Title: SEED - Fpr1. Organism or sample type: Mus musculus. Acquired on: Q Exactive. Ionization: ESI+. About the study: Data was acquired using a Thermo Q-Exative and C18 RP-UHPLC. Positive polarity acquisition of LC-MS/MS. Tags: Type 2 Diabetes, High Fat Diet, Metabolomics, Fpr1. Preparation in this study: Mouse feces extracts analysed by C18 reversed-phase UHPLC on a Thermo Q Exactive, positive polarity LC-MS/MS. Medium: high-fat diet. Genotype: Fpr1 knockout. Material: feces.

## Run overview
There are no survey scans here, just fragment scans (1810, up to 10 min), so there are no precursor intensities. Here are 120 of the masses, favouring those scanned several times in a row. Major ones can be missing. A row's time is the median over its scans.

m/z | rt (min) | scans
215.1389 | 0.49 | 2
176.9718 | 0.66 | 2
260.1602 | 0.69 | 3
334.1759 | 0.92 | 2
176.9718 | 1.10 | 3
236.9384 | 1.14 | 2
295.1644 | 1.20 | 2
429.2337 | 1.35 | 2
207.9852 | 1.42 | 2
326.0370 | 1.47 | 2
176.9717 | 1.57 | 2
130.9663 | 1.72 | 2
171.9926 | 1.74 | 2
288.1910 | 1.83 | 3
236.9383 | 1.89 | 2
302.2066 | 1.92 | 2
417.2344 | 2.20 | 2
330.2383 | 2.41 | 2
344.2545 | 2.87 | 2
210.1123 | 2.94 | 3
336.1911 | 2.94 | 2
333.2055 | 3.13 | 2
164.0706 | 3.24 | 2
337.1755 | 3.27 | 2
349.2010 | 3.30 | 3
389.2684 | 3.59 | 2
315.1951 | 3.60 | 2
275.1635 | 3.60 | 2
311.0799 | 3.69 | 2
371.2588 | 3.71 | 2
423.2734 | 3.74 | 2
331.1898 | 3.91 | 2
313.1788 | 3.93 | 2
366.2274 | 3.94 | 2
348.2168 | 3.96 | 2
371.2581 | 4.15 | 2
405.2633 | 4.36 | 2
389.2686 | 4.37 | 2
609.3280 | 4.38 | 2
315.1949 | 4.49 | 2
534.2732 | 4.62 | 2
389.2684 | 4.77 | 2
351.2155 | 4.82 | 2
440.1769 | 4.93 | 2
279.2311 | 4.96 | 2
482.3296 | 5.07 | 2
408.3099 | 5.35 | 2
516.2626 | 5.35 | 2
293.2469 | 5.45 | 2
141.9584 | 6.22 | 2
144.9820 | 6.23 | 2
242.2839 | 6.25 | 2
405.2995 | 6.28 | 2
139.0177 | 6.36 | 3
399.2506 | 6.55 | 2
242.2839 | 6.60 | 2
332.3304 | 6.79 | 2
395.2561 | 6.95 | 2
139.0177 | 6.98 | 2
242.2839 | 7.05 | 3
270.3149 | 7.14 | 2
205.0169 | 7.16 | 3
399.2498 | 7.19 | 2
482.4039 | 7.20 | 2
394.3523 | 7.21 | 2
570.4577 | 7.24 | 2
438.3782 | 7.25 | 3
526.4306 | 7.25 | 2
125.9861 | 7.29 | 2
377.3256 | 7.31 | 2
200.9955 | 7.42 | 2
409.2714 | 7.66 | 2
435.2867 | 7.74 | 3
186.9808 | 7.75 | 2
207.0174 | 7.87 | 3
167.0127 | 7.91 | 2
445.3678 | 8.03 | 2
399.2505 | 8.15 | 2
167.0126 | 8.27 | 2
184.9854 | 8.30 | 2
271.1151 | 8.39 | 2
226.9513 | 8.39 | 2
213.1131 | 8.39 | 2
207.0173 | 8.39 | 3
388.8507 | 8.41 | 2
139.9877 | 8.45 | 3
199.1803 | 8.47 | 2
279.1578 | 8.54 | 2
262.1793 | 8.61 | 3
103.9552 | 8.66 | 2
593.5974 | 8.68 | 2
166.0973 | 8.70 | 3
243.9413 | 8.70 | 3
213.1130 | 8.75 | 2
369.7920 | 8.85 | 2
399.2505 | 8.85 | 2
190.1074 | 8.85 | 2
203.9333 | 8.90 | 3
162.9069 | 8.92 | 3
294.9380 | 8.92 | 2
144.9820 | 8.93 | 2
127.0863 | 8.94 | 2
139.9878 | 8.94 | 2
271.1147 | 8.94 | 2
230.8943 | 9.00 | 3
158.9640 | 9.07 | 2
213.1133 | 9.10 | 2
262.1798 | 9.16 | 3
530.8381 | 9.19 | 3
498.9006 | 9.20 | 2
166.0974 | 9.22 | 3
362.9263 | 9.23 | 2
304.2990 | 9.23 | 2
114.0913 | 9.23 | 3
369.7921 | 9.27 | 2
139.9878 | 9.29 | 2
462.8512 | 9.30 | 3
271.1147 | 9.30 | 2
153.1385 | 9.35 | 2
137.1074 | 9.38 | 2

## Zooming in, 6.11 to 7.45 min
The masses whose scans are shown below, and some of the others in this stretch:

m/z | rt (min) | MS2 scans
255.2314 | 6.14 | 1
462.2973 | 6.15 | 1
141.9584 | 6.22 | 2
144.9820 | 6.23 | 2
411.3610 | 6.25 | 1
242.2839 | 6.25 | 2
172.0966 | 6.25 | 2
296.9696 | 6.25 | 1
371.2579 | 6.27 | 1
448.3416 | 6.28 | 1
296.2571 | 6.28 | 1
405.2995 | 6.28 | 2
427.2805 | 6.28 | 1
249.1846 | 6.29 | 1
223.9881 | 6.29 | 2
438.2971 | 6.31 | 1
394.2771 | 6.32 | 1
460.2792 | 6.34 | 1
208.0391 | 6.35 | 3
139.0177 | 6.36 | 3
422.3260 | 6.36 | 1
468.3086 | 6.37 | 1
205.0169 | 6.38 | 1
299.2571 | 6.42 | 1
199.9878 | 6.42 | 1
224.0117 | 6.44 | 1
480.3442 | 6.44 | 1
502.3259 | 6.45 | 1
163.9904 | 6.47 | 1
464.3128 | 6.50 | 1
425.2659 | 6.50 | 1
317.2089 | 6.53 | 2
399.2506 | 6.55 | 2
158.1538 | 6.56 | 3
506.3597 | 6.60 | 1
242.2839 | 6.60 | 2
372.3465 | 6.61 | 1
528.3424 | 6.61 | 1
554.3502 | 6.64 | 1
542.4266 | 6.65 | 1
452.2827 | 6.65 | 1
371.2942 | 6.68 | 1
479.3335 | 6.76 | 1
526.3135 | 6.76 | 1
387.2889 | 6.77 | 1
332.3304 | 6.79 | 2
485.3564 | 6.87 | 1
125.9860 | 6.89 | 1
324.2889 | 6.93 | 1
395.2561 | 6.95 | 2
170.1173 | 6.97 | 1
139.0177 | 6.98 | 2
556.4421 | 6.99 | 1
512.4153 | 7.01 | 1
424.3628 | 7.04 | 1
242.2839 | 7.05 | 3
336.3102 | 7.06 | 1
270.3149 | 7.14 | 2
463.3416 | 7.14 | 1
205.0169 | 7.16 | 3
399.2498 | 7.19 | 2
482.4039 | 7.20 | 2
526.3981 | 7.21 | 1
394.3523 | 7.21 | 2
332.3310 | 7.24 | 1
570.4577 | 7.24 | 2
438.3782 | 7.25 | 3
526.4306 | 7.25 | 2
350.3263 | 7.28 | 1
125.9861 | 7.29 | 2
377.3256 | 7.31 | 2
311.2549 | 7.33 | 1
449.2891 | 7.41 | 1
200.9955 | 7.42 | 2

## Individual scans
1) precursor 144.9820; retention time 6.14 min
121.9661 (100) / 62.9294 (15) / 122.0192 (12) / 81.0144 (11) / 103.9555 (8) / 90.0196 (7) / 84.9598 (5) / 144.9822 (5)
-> Likely inorganic or metal-containing ion. This scan alone may not settle the call. (p = 0.78)

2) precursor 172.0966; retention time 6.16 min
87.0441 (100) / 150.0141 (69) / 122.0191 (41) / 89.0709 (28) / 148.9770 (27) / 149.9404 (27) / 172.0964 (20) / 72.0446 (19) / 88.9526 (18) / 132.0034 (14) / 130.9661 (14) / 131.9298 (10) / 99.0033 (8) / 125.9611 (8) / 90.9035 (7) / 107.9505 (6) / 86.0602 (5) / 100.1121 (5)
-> Ion formula probably C8H14NO3+. Some main peaks are unassigned, so the spectrum may be mixed.

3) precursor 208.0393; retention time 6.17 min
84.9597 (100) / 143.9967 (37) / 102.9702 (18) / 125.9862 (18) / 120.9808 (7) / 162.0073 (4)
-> Likely calcium adduct ion: CaC7H10N3O2+. (p = 0.80)

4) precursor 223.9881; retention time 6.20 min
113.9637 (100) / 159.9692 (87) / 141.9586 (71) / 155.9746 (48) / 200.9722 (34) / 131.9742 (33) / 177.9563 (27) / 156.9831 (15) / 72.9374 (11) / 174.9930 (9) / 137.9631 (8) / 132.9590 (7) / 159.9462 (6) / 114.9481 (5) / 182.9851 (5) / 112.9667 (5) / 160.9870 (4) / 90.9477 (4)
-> Likely inorganic or metal-containing ion. (p = 0.80)

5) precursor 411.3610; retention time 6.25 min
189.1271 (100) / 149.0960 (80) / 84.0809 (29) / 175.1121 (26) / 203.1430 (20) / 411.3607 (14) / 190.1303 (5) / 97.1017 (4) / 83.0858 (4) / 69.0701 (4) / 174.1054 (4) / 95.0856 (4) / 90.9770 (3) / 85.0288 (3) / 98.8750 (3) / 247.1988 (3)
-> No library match. No confident formula. Fragments with one fitting formula: 149.0960 C10H13O+, 84.0809 C5H10N+. Often a marker: 84.0809 (lysine or pipecolate immonium); isomers are possible.

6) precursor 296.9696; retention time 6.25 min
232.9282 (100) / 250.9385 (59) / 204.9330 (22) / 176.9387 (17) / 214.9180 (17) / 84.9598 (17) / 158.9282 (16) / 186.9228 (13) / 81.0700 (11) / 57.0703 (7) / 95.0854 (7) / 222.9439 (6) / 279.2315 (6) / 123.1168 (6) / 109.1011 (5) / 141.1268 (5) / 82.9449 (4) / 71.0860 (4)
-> Likely inorganic or metal-containing ion. (p = 0.80)

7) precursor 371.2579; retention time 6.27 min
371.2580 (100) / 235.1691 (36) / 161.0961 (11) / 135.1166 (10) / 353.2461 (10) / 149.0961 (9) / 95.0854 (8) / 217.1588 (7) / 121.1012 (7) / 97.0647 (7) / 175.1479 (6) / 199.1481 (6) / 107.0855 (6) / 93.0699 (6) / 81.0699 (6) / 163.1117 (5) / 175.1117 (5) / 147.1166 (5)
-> Likely 3-oxochola-4,6-dien-24-oate, CC(CCC(=O)O)C1CCC2C3C=CC4=CC(=O)CCC4(C)C3CCC12C (C24H34O3, [M+H]+). (p = 0.86). Likely class: Steroids and steroid derivatives.
Fragment ions: m/z 371.2580 C24H35O3+ precursor; m/z 353.2461 C24H33O2+; m/z 235.1691 C15H23O2+; m/z 217.1588 C15H21O+; m/z 199.1481 C15H19+; m/z 175.1479 C13H19+; m/z 175.1117 C12H15O+; m/z 163.1117 C11H15O+; m/z 161.0961 C11H13O+; m/z 149.0961 C10H13O+; m/z 147.1166 C11H15+; m/z 135.1166 C10H15+; m/z 121.1012 C9H13+; m/z 107.0855 C8H11+; m/z 97.0647 C6H9O+; m/z 95.0854 C7H11+; m/z 93.0699 C7H9+; m/z 81.0699 C6H9+
Structure candidates for C24H34O3 [M+H]+, most likely first: 0.86 3-oxochola-4,6-dien-24-oate, CC(CCC(=O)O)C1CCC2C3C=CC4=CC(=O)CCC4(C)C3CCC12C; 0.03 C=CCC1CC2=CC(=O)CCC2(C)C2CCC3(C)C(CC(=O)O)CCC3C12; 0.11 something else

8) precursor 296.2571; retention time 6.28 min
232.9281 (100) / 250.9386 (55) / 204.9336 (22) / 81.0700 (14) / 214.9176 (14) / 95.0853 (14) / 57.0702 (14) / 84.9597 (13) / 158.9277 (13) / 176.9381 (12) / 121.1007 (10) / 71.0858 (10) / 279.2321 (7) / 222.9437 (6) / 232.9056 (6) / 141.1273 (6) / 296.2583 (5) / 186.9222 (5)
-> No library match. No confident formula. Fragments with one fitting formula: 141.1273 C9H17O+, 121.1007 C9H13+, 95.0853 C7H11+, 81.0700 C6H9+, 71.0858 C5H11+, 57.0702 C4H9+.

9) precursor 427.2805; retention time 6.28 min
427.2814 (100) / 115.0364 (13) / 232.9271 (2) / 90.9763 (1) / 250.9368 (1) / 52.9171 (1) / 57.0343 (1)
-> Ion formula probably C25H40NaO4+. This scan alone may not settle the call. (p = 0.70).
Fragment ions: m/z 427.2814 C25H40NaO4+ precursor; m/z 115.0364 C3H8NaO3+; m/z 57.0343 C3H5O+

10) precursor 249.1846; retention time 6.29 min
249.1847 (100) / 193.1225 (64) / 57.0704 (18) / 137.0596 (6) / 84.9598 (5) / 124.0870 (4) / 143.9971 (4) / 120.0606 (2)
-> Likely 3',5'-Bis(tert-butyl)-4'-hydroxyacetophenone, CC(=O)c1cc(C(C)(C)C)c(O)c(C(C)(C)C)c1 (C16H24O2, [M+H]+). (p = 0.75).
Fragment ions: m/z 249.1847 C16H25O2+ precursor; m/z 193.1225 C12H17O2+ from *c1cc(C(C)=O)cc(C(C)(C)C)c1O; m/z 137.0596 C8H9O2+; m/z 57.0704 C4H9+ from *C(C)(C)C
Structure candidates for C16H24O2 [M+H]+, most likely first: 0.75 3',5'-Bis(tert-butyl)-4'-hydroxyacetophenone, CC(=O)c1cc(C(C)(C)C)c(O)c(C(C)(C)C)c1; 0.03 1-(3,5-ditert-butyl-2-hydroxyphenyl)ethanone, CC(=O)c1cc(C(C)(C)C)cc(C(C)(C)C)c1O; 0.03 7-tert-butyl-2,2,8-trimethyl-3,4-dihydrochromen-6-ol, Cc1c2c(cc(O)c1C(C)(C)C)CCC(C)(C)O2; 0.19 something else

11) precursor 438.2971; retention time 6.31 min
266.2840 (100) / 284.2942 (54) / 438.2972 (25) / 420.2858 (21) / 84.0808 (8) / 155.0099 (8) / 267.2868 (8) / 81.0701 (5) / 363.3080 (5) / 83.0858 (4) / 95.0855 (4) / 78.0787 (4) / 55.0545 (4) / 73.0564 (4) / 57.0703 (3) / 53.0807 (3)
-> LPE O-16:1, C21H44NO6P, [M+H]+ (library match). The chain is known only by its carbons and double bonds.
Fragment ions: m/z 438.2972 C21H45NO6P+ precursor; m/z 420.2858 C21H43NO5P+; m/z 284.2942 C18H38NO+; m/z 266.2840 C18H36N+; m/z 155.0099 C3H8O5P+; m/z 95.0855 C7H11+; m/z 84.0808 C5H10N+; m/z 83.0858 C6H11+; m/z 81.0701 C6H9+

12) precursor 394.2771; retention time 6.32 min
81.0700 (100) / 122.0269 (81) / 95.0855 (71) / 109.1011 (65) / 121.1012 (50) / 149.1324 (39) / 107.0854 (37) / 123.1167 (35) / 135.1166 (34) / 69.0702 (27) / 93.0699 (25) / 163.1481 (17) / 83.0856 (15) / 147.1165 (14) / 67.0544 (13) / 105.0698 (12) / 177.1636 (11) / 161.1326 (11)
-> [M+H]+ of C23H39NO2S; best candidate, uncertain: S-geranylgeranyl-cysteine, CC(C)=CCCC(C)=CCCC(C)=CCCC(C)=CCSCC(N)C(=O)O. (p = 0.59).
Fragment ions: m/z 177.1636 C13H21+; m/z 163.1481 C12H19+; m/z 161.1326 C12H17+; m/z 149.1324 C11H17+; m/z 147.1165 C11H15+; m/z 135.1166 C10H15+; m/z 123.1167 C9H15+; m/z 122.0269 C3H8NO2S+; m/z 121.1012 C9H13+; m/z 109.1011 C8H13+; m/z 107.0854 C8H11+; m/z 105.0698 C8H9+; m/z 95.0855 C7H11+; m/z 93.0699 C7H9+; m/z 83.0856 C6H11+; m/z 81.0700 C6H9+; m/z 69.0702 C5H9+; m/z 67.0544 C5H7+
Structure candidates for C23H39NO2S [M+H]+, most likely first: 0.59 S-geranylgeranyl-cysteine, CC(C)=CCCC(C)=CCCC(C)=CCCC(C)=CCSCC(N)C(=O)O; 0.06 CC(C)=CCCC(C)=CCC(C=C(C)CCC=C(C)C)SCC(N)C(=O)O; 0.05 CC(C)=CCCC(C)=CCCC(C)=CCCC(C)=CCNC(CS)C(=O)O; 0.03 CC(C)=CCCC(C)=CCCC(C)=CCCC(C)=CCOC(=O)C(N)CS; 0.27 something else

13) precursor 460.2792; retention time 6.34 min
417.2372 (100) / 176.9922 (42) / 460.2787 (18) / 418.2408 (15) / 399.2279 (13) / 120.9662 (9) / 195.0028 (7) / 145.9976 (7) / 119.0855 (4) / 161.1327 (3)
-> Elutes with scan 11, and the two masses fit one molecule, C21H44NO6P, as [M+H]+ there and [M+Na]+ here. Tentatively the lipid LPE O-16:1 (C21H44NO6P, [M+Na]+). (p = 0.54).
Fragment ions: m/z 460.2787 C21H44NNaO6P+ precursor; m/z 417.2372 C19H39NaO6P+; m/z 399.2279 C19H37NaO5P+; m/z 195.0028 C3H9NaO6P+; m/z 176.9922 C3H7NaO5P+; m/z 145.9976 C2H6NNaO3P+

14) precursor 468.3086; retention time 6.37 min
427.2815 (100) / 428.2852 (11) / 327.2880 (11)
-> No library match. Ranked ion formulas (unconfirmed): C22H47NO7P+ 0.30.

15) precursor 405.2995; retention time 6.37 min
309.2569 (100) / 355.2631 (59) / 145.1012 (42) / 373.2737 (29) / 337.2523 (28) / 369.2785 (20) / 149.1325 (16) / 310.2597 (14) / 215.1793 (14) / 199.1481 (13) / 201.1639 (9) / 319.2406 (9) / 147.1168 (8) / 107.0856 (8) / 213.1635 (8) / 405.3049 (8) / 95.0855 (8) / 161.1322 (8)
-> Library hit: methyl (3alpha)-3-hydroxy-12-oxocholan-24-oate; C25H40O4; [M+H]+; C1CC2C3CCC4CC(O)CCC4(C)C3CC(=O)C2(C)C1C(C)CCC(=O)OC.
Fragment ions: m/z 373.2737 C24H37O3+; m/z 369.2785 C25H37O2+; m/z 355.2631 C24H35O2+; m/z 337.2523 C24H33O+; m/z 319.2406 C24H31+; m/z 309.2569 C23H33+; m/z 215.1793 C16H23+; m/z 213.1635 C16H21+; m/z 201.1639 C15H21+; m/z 199.1481 C15H19+; m/z 161.1322 C12H17+; m/z 149.1325 C11H17+; m/z 147.1168 C11H15+; m/z 145.1012 C11H13+; m/z 107.0856 C8H11+; m/z 95.0855 C7H11+

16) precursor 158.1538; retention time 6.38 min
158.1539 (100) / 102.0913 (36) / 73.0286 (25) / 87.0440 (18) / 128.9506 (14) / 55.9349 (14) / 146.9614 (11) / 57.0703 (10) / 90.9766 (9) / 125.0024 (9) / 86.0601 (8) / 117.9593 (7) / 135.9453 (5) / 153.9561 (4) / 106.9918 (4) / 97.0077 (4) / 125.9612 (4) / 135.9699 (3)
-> Likely formula C9H19NO ([M+H]+, ion C9H20NO+).

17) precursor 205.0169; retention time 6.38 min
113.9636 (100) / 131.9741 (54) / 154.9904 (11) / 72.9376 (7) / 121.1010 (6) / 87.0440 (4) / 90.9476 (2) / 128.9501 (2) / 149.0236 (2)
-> Likely inorganic or metal-containing ion. (p = 0.80)

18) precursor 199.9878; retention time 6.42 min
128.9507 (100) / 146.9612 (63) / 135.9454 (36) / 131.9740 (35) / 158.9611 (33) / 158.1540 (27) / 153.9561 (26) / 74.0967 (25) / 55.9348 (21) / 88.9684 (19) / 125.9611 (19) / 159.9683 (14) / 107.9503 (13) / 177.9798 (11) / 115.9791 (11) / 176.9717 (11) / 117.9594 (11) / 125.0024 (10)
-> Likely inorganic or metal-containing ion. (p = 0.80)

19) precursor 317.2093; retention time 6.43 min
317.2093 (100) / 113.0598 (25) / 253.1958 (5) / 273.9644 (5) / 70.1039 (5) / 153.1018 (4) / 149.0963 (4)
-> Ion formula probably C20H29O3+. This scan alone may not settle the call. (p = 0.70).
Fragment ions: m/z 317.2093 C20H29O3+ precursor; m/z 253.1958 C19H25+; m/z 149.0963 C10H13O+; m/z 113.0598 C6H9O2+
Structure candidates for C20H28O3 [M+H]+, most likely first: 0.11 CC12CCC(=O)C(O)=C1CCC1C2CCC2(C)C(O)CC3CC312; 0.06 CC12CCC(=O)C(O)=C1CCC1C2CCC2(C)C(O)CC=CC12; 0.04 CC12CCC(=O)C(O)=C1CCC1C2CCC2(C)C(=O)CCC12C; 0.79 something else

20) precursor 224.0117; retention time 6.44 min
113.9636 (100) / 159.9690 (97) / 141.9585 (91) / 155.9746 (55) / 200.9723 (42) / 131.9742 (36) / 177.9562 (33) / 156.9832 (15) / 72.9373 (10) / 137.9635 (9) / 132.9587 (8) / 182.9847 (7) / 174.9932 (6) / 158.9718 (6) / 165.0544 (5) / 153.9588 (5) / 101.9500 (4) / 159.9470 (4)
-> Likely inorganic or metal-containing ion. (p = 0.80)

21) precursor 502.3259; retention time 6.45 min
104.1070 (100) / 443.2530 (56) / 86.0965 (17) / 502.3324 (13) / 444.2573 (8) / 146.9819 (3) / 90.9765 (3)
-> Likely formula C24H50NO6P ([M+Na]+, ion C24H50NNaO6P+). (p = 1.00).
Fragment ions: m/z 502.3324 C24H50NNaO6P+ precursor; m/z 443.2530 C21H41NaO6P+; m/z 104.1070 C5H14NO+; m/z 86.0965 C5H12N+

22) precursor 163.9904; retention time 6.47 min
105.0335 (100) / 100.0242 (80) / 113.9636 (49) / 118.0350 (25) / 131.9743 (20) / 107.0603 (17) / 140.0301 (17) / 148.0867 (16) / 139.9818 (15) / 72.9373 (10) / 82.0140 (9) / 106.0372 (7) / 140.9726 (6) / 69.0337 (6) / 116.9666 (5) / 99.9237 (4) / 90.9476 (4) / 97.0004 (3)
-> Likely iron adduct ion: FeC5H6N3+. (p = 0.88)

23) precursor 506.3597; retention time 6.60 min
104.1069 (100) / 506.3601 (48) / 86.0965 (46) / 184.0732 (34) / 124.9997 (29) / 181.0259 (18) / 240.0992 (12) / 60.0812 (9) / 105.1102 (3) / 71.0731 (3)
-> [M+H]+ of LPC O-18:2, C26H52NO6P. (p = 0.93).
Fragment ions: m/z 506.3601 C26H53NO6P+ precursor; m/z 240.0992 C8H19NO5P+; m/z 184.0732 C5H15NO4P+; m/z 181.0259 C5H10O5P+; m/z 124.9997 C2H6O4P+; m/z 104.1069 C5H14NO+; m/z 86.0965 C5H12N+; m/z 60.0812 C3H10N+

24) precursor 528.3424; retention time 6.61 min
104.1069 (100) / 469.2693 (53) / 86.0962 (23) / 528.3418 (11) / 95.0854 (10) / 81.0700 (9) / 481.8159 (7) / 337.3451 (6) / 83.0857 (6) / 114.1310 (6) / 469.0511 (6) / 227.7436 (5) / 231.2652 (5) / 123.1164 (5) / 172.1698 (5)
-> Comes out with scan 23, and the two masses fit one molecule, C26H52NO6P, as [M+H]+ there and [M+Na]+ here. Likely the lipid LPC O-18:2 (C26H52NO6P, [M+Na]+). (p = 0.80).
Fragment ions: m/z 528.3418 C26H52NNaO6P+ precursor; m/z 469.2693 C23H43NaO6P+; m/z 337.3451 C23H45O+; m/z 172.1698 C10H22NO+; m/z 123.1164 C9H15+; m/z 104.1069 C5H14NO+; m/z 95.0854 C7H11+; m/z 86.0962 C5H12N+; m/z 83.0857 C6H11+; m/z 81.0700 C6H9+

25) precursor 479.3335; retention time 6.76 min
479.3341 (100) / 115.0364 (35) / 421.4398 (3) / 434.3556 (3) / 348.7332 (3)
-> Ion formula probably C26H48NaO6+. (p = 0.84).
Fragment ions: m/z 479.3341 C26H48NaO6+ precursor; m/z 115.0364 C3H8NaO3+

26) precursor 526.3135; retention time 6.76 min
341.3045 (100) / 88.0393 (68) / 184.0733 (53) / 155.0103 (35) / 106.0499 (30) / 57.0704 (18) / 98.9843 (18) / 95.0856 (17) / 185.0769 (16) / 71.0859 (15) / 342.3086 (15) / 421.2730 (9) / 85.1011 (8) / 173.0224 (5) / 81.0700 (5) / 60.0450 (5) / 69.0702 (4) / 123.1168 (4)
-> Tentatively the lipid LPS 18:0 (C24H48NO9P, [M+H]+). (p = 0.91).
Fragment ions: m/z 341.3045 C21H41O3+; m/z 184.0733 C5H15NO4P+; m/z 155.0103 C3H8O5P+; m/z 106.0499 C3H8NO3+; m/z 98.9843 H4O4P+; m/z 95.0856 C7H11+; m/z 88.0393 C3H6NO2+; m/z 85.1011 C6H13+; m/z 81.0700 C6H9+; m/z 71.0859 C5H11+; m/z 69.0702 C5H9+; m/z 60.0450 C2H6NO+; m/z 57.0704 C4H9+

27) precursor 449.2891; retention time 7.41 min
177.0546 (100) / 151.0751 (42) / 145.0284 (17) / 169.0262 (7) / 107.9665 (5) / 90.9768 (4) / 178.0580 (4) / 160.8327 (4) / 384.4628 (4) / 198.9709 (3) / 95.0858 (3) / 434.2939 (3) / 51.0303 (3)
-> Likely formula C26H40O6 ([M+H]+, ion C26H41O6+). (p = 0.77).
Fragment ions: m/z 177.0546 C10H9O3+; m/z 151.0751 C9H11O2+; m/z 145.0284 C9H5O2+
Structure candidates for C26H40O6 [M+H]+, most likely first: 0.46 16-feruloyloxypalmitic acid, COc1cc(C=CC(=O)OCCCCCCCCCCCCCCCC(=O)O)ccc1O; 0.54 something else

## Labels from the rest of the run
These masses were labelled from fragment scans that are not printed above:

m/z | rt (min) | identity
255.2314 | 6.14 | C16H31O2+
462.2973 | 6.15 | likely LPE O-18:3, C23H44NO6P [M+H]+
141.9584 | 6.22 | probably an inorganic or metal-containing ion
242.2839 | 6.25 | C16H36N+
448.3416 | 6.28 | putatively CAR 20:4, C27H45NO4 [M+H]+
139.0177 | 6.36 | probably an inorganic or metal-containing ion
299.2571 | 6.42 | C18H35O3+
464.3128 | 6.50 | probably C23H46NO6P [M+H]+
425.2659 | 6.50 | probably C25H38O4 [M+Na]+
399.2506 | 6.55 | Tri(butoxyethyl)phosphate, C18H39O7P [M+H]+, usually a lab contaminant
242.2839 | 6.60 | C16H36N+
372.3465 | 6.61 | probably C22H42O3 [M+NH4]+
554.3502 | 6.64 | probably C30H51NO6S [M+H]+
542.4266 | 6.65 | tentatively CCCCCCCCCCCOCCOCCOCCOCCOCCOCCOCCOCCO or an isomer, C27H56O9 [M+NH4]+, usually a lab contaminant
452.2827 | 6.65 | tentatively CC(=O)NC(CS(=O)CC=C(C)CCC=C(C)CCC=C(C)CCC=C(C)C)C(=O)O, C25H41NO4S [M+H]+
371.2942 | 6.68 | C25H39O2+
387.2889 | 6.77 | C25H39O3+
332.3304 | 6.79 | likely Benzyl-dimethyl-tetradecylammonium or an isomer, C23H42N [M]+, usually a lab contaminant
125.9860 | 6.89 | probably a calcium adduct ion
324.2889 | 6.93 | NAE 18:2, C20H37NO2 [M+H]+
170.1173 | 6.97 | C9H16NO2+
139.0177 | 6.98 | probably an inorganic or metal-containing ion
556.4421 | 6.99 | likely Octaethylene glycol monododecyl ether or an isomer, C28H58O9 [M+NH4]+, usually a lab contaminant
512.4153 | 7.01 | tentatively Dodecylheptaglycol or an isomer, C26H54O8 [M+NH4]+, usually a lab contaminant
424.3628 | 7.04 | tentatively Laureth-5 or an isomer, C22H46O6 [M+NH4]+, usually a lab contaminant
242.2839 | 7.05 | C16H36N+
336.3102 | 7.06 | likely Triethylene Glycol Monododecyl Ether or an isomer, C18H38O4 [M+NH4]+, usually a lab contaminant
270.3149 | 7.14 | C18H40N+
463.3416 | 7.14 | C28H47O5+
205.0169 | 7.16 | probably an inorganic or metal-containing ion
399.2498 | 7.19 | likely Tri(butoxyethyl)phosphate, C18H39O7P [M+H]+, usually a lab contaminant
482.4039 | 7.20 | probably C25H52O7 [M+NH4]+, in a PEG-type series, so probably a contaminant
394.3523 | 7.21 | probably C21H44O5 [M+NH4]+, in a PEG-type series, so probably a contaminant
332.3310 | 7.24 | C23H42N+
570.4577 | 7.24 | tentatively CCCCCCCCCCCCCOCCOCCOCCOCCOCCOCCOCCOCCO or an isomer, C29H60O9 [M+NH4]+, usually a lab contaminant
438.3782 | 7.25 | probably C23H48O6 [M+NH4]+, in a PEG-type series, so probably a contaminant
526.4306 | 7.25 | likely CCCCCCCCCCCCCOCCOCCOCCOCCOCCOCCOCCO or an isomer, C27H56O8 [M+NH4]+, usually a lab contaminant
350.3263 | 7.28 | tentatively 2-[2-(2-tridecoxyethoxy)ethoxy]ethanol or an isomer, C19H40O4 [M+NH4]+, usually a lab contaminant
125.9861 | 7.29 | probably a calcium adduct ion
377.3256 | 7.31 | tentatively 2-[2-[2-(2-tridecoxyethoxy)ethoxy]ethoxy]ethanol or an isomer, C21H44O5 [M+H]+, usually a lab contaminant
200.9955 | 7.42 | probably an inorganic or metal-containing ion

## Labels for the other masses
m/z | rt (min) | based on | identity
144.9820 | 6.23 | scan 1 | probably an inorganic or metal-containing ion
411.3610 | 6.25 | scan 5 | no label
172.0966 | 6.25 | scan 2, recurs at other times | tentatively C8H14NO3+ (the spectrum may be mixed) (perhaps background, or a peak's tail)
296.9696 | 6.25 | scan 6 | probably an inorganic or metal-containing ion
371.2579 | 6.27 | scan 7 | likely 3-oxochola-4,6-dien-24-oate, C24H34O3 [M+H]+
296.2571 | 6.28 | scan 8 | no label
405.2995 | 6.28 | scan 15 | putatively methyl (3alpha)-3-hydroxy-12-oxocholan-24-oate, C25H40O4 [M+H]+
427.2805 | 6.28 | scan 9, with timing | probably [M+Na]+ of the molecule that gives 405.2995 (C25H40O4)
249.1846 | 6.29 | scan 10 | likely 3',5'-Bis(tert-butyl)-4'-hydroxyacetophenone, C16H24O2 [M+H]+, usually a lab contaminant
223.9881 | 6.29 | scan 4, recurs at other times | probably an inorganic or metal-containing ion (perhaps background, or a peak's tail)
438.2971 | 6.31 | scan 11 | putatively LPE O-16:1, C21H44NO6P [M+H]+
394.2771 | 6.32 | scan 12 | tentatively S-geranylgeranyl-cysteine, C23H39NO2S [M+H]+
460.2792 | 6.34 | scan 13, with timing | probably [M+Na]+ of the molecule that gives 438.2971 (putatively LPE O-16:1)
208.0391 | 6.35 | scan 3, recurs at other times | probably a calcium adduct ion (perhaps background, or a peak's tail)
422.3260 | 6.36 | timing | probably [M+NH4]+ of the molecule that gives 405.2995 (C25H40O4)
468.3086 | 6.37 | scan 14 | no label
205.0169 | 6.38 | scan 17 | probably an inorganic or metal-containing ion
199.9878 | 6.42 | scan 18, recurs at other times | probably an inorganic or metal-containing ion (perhaps background, or a peak's tail)
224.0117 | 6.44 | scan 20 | probably an inorganic or metal-containing ion
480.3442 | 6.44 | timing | probably [M+H]+ of the molecule that gives 502.3259 (C24H50NO6P)
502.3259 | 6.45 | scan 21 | probably C24H50NO6P [M+Na]+
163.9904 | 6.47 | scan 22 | probably an iron adduct ion
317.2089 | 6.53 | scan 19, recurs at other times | tentatively C20H29O3+ (perhaps background, or a peak's tail)
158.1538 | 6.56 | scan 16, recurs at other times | probably C9H19NO [M+H]+ (perhaps background, or a peak's tail)
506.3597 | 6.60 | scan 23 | LPC O-18:2, C26H52NO6P [M+H]+
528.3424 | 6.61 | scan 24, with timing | probably [M+Na]+ of the molecule that gives 506.3597 (LPC O-18:2)
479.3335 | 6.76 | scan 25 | tentatively C26H48NaO6+
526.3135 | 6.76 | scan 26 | tentatively LPS 18:0, C24H48NO9P [M+H]+
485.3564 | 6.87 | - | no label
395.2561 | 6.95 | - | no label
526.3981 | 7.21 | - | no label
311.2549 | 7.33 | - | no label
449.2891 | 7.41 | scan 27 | probably C26H40O6 [M+H]+

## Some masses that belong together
- At 6.28 min, 3 masses probably come from one molecule, putatively methyl (3alpha)-3-hydroxy-12-oxocholan-24-oate (C25H40O4): 405.2995 [M+H]+, 427.2805 [M+Na]+ and 422.3260 [M+NH4]+.
- At 6.31 min, 2 masses probably come from one molecule, putatively LPE O-16:1 (C21H44NO6P): 438.2971 [M+H]+ and 460.2792 [M+Na]+.
- At 6.45 min, 2 masses probably come from one molecule, C24H50NO6P: 502.3259 [M+Na]+ and 480.3442 [M+H]+.
- At 6.60 min, 2 masses probably come from one molecule, LPC O-18:2 (C26H52NO6P): 506.3597 [M+H]+ and 528.3424 [M+Na]+.